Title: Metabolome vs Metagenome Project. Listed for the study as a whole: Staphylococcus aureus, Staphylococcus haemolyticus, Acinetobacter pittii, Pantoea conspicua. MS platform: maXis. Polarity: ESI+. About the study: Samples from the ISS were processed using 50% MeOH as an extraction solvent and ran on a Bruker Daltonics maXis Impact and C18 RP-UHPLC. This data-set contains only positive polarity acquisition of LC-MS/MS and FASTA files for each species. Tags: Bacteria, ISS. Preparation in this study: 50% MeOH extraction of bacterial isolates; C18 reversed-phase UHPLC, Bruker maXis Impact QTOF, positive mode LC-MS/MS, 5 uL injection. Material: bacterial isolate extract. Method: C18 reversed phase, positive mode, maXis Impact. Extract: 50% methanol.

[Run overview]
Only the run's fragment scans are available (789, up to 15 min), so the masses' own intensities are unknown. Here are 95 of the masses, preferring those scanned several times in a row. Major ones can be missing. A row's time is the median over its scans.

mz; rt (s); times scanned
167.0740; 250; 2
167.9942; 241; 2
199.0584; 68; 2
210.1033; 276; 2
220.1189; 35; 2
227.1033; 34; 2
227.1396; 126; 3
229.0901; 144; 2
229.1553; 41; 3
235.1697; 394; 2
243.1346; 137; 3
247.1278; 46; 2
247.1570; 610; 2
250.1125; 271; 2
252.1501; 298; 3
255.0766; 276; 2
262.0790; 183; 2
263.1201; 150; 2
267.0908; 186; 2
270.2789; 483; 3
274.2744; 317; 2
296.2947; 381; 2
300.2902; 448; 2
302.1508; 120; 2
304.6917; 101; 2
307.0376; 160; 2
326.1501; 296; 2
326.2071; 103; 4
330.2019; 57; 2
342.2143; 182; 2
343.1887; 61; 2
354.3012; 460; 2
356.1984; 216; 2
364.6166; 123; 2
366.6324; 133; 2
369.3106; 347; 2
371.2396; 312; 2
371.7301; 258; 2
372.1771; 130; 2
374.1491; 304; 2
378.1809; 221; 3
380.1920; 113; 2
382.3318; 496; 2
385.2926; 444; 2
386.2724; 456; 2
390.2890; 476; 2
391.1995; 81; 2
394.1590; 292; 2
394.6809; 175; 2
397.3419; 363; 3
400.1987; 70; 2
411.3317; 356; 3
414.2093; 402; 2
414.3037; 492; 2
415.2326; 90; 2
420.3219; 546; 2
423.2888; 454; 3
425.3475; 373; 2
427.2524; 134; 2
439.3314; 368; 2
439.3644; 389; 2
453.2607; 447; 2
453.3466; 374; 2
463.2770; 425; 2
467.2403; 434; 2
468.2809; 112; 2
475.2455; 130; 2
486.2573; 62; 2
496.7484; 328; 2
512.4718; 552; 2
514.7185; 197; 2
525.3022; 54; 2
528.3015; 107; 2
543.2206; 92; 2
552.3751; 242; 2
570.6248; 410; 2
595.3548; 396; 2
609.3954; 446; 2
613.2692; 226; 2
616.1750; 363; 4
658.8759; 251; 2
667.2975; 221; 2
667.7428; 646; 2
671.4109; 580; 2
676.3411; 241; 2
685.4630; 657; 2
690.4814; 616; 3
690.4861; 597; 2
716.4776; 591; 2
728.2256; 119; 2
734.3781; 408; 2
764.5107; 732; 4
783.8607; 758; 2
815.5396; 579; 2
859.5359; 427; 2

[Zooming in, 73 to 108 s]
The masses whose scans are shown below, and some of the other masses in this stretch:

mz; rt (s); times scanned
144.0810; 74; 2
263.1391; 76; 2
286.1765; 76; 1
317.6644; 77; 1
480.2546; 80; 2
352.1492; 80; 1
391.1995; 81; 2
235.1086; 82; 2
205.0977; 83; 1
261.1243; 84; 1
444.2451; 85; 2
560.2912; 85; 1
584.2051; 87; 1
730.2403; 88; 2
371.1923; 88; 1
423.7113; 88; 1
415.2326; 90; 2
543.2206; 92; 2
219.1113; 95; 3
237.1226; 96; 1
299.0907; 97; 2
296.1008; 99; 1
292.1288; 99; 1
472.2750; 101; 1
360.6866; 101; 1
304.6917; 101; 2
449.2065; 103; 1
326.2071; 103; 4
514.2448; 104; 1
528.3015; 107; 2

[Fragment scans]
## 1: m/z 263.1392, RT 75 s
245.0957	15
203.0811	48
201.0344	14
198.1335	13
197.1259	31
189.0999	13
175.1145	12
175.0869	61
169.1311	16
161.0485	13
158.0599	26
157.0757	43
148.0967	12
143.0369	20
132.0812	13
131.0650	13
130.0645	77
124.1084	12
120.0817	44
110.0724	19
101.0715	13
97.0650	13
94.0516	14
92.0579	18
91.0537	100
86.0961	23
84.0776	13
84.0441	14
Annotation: Ion formula probably C14H19N2O3+. A better scan would help confirm this. Estimated probability 0.70.
Peak assignments: 84.0441 = C4H6NO+ | 86.0961 = C5H12N+ | 91.0537 = C7H7+ | 94.0516 = C5H6N2+• | 97.0650 = C6H9O+ | 101.0715 = C4H9N2O+ | 130.0645 = C9H8N+ | 132.0812 = C9H10N+ | 143.0369 = C9H5NO+• | 148.0967 = C6H14NO3+ | 157.0757 = C10H9N2+ | 158.0599 = C10H8NO+ | 175.0869 = C10H11N2O+ loss of C4H8O2 | 203.0811 = C11H11N2O2+ loss of C3H8O

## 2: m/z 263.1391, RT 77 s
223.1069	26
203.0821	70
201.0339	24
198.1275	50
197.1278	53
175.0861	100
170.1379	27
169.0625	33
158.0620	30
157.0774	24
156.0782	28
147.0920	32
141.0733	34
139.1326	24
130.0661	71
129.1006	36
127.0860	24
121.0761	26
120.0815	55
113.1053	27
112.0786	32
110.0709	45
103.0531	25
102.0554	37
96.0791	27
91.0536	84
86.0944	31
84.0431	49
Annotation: Likely formula C14H18N2O3 ([M+H]+, ion C14H19N2O3+).

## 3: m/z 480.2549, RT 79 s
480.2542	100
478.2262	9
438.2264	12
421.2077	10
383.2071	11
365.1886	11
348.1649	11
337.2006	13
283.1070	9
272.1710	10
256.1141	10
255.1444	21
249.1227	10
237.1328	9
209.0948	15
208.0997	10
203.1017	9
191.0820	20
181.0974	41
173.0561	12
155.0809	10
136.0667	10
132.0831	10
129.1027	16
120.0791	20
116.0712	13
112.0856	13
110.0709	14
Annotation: Fragments with one fitting formula: 129.1027 C6H13N2O+, 116.0712 C5H10NO2+. No confident formula. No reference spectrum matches.

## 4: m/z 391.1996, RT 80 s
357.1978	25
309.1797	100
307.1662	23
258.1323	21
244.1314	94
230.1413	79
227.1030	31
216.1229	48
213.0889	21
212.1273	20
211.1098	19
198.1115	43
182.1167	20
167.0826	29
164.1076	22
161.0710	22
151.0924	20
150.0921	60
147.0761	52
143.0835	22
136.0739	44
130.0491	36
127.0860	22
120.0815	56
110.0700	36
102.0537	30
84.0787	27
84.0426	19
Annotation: Fragments with one fitting formula: 164.1076 C10H14NO+, 147.0761 C5H11N2O3+, 130.0491 C5H8NO3+, 120.0815 C8H10N+. Possible markers: 120.0815 (phenylalanine immonium). No confident formula. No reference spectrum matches.

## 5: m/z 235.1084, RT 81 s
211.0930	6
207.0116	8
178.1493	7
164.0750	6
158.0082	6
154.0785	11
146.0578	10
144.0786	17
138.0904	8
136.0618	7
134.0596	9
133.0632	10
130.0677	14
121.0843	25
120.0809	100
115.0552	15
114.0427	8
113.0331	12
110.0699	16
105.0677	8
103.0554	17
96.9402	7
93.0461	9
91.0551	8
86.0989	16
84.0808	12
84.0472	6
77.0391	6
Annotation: Likely formula C12H14N2O3 ([M+H]+, ion C12H15N2O3+).

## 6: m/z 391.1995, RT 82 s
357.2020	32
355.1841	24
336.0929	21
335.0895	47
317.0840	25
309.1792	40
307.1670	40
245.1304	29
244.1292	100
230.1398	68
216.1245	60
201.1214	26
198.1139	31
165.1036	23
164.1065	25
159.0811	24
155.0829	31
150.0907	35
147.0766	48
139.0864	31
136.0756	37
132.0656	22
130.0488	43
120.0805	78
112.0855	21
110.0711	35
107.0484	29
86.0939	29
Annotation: Fragments with one fitting formula: 132.0656 C5H10NO3+, 130.0488 C5H8NO3+, 120.0805 C8H10N+. Possible markers: 120.0805 (phenylalanine immonium). No confident formula. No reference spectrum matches.

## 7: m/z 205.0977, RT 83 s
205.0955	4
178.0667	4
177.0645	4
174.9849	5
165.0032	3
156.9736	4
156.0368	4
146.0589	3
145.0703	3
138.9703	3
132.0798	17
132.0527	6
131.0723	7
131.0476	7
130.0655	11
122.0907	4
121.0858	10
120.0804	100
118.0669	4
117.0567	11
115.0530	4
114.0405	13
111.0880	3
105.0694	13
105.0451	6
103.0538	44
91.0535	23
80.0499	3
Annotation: Likely formula C11H12N2O2 ([M+H]+, ion C11H13N2O2+). Estimated probability 0.90. Class: Carboxylic acids and derivatives.
Peak assignments: 91.0535 = C7H7+ | 103.0538 = C8H7+ | 105.0451 = C6H5N2+ | 105.0694 = C8H9+ | 117.0567 = C8H7N+• | 120.0804 = C8H10N+ loss of C3H3NO2 | 130.0655 = C9H8N+ loss of C2H5NO2 | 132.0798 = C9H10N+ loss of C2H3NO2 | 205.0955 = precursor
Possible structures for C11H12N2O2 [M+H]+ (probability): O=C1CNC(=O)C(Cc2ccccc2)N1: 0.32 | 3-[(1S)-1-amino-2-phenylethyl]-4H-1,2-oxazol-5-one, NC(Cc1ccccc1)C1=NOC(=O)C1: 0.04 | not listed: 0.64

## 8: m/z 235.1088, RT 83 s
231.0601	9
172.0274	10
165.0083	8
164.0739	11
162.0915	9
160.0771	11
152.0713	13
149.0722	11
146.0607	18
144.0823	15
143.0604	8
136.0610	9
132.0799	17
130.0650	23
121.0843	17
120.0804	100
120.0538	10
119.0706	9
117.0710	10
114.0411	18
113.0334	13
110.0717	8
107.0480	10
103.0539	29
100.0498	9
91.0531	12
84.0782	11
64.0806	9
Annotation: The ion is C12H15N2O3+. A better scan would help confirm this. Estimated probability 0.93.
Peak assignments: 91.0531 = C7H7+ | 103.0539 = C8H7+ | 107.0480 = C7H7O+ | 113.0334 = C4H5N2O2+ | 119.0706 = C5H11O3+ | 120.0804 = C8H10N+ | 130.0650 = C9H8N+ | 132.0799 = C9H10N+ | 143.0604 = C9H7N2+ loss of C3H8O3 | 146.0607 = C9H8NO+ loss of C3H7NO2 | 152.0713 = C8H10NO2+ loss of C4H5NO | 162.0915 = C10H12NO+ loss of C2H3NO2

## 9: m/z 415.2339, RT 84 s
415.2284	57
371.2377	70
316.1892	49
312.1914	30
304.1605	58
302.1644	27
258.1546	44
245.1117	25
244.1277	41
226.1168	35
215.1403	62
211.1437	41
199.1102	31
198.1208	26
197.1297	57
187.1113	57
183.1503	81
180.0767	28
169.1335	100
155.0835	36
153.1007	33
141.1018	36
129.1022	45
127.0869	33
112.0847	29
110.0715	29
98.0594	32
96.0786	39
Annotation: Fragments with one fitting formula: 127.0869 C6H11N2O+. No confident formula. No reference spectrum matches.

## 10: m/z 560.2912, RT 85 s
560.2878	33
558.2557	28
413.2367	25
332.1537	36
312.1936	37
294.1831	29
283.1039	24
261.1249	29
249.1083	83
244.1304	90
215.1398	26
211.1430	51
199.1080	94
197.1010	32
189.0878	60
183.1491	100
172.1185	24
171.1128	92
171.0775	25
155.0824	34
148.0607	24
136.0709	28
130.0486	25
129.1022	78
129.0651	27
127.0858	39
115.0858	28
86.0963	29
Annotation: Fragments with one fitting formula: 129.1022 C6H13N2O+, 129.0651 C5H9N2O2+, 115.0858 C5H11N2O+, 86.0963 C5H12N+. Possible markers: 86.0963 (leucine or isoleucine immonium). No confident formula. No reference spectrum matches.

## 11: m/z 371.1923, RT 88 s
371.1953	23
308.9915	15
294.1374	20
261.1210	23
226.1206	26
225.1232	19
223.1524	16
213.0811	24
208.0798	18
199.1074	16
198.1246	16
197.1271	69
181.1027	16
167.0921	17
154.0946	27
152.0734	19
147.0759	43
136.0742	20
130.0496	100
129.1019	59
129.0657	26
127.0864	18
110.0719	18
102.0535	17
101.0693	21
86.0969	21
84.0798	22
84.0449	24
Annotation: Fragments with one fitting formula: 147.0759 C5H11N2O3+, 130.0496 C5H8NO3+, 129.0657 C5H9N2O2+, 86.0969 C5H12N+, 84.0798 C5H10N+, 84.0449 C4H6NO+. Possible markers: 86.0969 (leucine or isoleucine immonium), 84.0798 (lysine or pipecolate immonium), 84.0449 (glutamate or glutamine fragment). No confident formula. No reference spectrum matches.

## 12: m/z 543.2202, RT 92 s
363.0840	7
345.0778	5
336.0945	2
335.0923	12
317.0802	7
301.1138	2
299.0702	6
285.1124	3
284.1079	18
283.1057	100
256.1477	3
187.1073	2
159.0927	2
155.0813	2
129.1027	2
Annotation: The ion is C28H32N4NaO6+. Estimated probability 0.98. Class: Carboxylic acids and derivatives.
Peak assignments: 299.0702 = C20H11O3+ | 317.0802 = C20H13O4+ | 335.0923 = C20H15O5+ | 345.0778 = C13H14N4NaO6+

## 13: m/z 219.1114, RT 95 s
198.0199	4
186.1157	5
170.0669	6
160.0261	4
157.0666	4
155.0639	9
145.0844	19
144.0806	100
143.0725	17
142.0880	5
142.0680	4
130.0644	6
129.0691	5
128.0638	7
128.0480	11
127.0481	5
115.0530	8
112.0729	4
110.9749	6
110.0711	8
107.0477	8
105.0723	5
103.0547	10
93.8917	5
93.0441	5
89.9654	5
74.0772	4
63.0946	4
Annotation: Mass differences fit C3H9NO2 to 128.0480. Fragments with one fitting formula: 144.0806 C10H10N+, 130.0644 C9H8N+, 103.0547 C8H7+. Tentative formulas, best first: C12H15N2O2+, score 0.24. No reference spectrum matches.

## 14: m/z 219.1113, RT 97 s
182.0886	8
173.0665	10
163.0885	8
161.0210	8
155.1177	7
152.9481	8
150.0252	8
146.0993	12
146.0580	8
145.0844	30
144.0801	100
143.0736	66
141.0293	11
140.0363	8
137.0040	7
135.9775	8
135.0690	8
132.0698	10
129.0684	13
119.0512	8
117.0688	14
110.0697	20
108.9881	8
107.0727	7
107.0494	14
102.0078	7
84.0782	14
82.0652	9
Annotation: Mass differences fit C2H5NO2 to 144.0801. Fragments with one fitting formula: 144.0801 C10H10N+, 117.0688 C9H9+, 107.0494 C7H7O+, 82.0652 C5H8N+. No confident formula. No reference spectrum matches.

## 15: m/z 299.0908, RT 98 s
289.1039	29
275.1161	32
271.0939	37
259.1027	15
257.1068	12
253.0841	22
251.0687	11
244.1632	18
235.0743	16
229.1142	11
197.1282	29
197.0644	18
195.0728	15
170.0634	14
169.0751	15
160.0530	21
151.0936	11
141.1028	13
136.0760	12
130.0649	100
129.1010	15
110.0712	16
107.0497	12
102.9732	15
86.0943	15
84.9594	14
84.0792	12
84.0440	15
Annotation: Mass differences fit CH2O2 to 253.0841, CH2O2 + H2O to 235.0743. Fragments with one fitting formula: 141.1028 C7H13N2O+, 136.0760 C8H10NO+, 130.0649 C9H8N+, 107.0497 C7H7O+, 84.0440 C4H6NO+. Possible markers: 130.0649 (indole methylene), 84.0440 (glutamate or glutamine fragment). No confident formula. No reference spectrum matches.

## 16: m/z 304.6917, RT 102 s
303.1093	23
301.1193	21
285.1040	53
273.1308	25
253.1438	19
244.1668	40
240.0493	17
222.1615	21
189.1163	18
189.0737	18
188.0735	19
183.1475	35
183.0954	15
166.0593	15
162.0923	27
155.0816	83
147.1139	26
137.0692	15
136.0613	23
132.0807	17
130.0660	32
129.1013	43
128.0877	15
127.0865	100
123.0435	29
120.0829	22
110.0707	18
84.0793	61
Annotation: No confident formula. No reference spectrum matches.

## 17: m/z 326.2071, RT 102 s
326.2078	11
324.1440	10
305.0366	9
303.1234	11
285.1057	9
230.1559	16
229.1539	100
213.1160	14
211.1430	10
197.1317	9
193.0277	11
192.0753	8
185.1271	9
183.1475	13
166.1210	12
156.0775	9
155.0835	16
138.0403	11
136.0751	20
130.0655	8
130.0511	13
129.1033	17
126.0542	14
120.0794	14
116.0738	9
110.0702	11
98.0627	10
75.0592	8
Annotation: Ion formula probably C16H28N3O4+.

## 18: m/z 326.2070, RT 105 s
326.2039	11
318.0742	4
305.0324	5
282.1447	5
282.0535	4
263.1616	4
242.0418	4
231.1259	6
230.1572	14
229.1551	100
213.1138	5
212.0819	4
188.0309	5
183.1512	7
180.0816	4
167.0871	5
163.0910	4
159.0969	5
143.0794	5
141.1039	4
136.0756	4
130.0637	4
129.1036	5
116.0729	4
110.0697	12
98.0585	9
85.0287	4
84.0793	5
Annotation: Likely formula C16H27N3O4 ([M+H]+, ion C16H28N3O4+). A better scan would help confirm this. Estimated probability 0.81.
Peak assignments: 85.0287 = C4H5O2+ | 136.0756 = C8H10NO+ | 229.1551 = C11H21N2O3+ loss of C5H7NO | 282.1447 = C13H20N3O4+ loss of C3H8 | 326.2039 = precursor
Possible structures for C16H27N3O4 [M+H]+ (probability): Pro-Pro-Ile, CCC(C)C(NC(=O)C1CCCN1C(=O)C1CCCN1)C(=O)O: 0.15 | Pro-Pro-Leu, CC(C)CC(NC(=O)C1CCCN1C(=O)C1CCCN1)C(=O)O: 0.14 | CC(C)C(NC(=O)C1CCN(C(=O)C2CCCN2)CC1)C(=O)O: 0.06 | not listed: 0.65

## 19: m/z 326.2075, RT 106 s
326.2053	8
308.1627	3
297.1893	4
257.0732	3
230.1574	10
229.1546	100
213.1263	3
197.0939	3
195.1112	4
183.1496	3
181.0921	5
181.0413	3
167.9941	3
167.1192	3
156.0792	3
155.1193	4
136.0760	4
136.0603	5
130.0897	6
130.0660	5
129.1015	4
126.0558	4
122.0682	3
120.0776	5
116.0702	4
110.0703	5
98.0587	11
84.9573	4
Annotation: Tentatively Pro-Pro-Ile, CCC(C)C(NC(=O)C1CCCN1C(=O)C1CCCN1)C(=O)O or a related isomer (C16H27N3O4, [M+H]+). Estimated probability 0.50. Class: Polypeptides.
Peak assignments: 110.0703 = C5H8N3+ | 116.0702 = C5H10NO2+ | 129.1015 = C6H13N2O+ | 136.0603 = C4H10NO4+ | 136.0760 = C8H10NO+ | 229.1546 = C11H21N2O3+ loss of C5H7NO | 326.2053 = precursor
Possible structures for C16H27N3O4 [M+H]+ (probability): Pro-Pro-Ile, CCC(C)C(NC(=O)C1CCCN1C(=O)C1CCCN1)C(=O)O: 0.12 | Pro-Pro-Leu, CC(C)CC(NC(=O)C1CCCN1C(=O)C1CCCN1)C(=O)O: 0.03 | not listed: 0.85

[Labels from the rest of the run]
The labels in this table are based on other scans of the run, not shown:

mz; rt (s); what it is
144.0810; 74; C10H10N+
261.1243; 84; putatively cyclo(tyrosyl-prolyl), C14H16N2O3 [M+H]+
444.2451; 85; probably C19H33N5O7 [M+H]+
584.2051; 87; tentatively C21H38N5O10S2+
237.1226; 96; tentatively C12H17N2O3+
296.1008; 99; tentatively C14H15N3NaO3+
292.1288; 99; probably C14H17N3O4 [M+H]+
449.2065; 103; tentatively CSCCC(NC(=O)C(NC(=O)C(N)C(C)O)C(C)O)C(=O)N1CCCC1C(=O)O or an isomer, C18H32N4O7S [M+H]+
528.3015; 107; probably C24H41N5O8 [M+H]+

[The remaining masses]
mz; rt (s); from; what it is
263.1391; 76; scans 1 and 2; probably C14H18N2O3 [M+H]+
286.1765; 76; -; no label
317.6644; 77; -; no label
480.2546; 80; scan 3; no label
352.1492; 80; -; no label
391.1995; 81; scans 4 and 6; no label
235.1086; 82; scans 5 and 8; probably C12H14N2O3 [M+H]+
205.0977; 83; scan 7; probably C11H12N2O2 [M+H]+
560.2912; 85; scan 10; no label
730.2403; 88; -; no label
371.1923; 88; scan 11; no label
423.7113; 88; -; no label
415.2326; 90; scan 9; no label
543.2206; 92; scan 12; C28H32N4NaO6+
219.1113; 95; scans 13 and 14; no label
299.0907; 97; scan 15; no label
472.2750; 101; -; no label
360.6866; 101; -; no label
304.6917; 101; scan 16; no label
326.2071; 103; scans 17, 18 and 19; tentatively Pro-Pro-Ile or an isomer, C16H27N3O4 [M+H]+
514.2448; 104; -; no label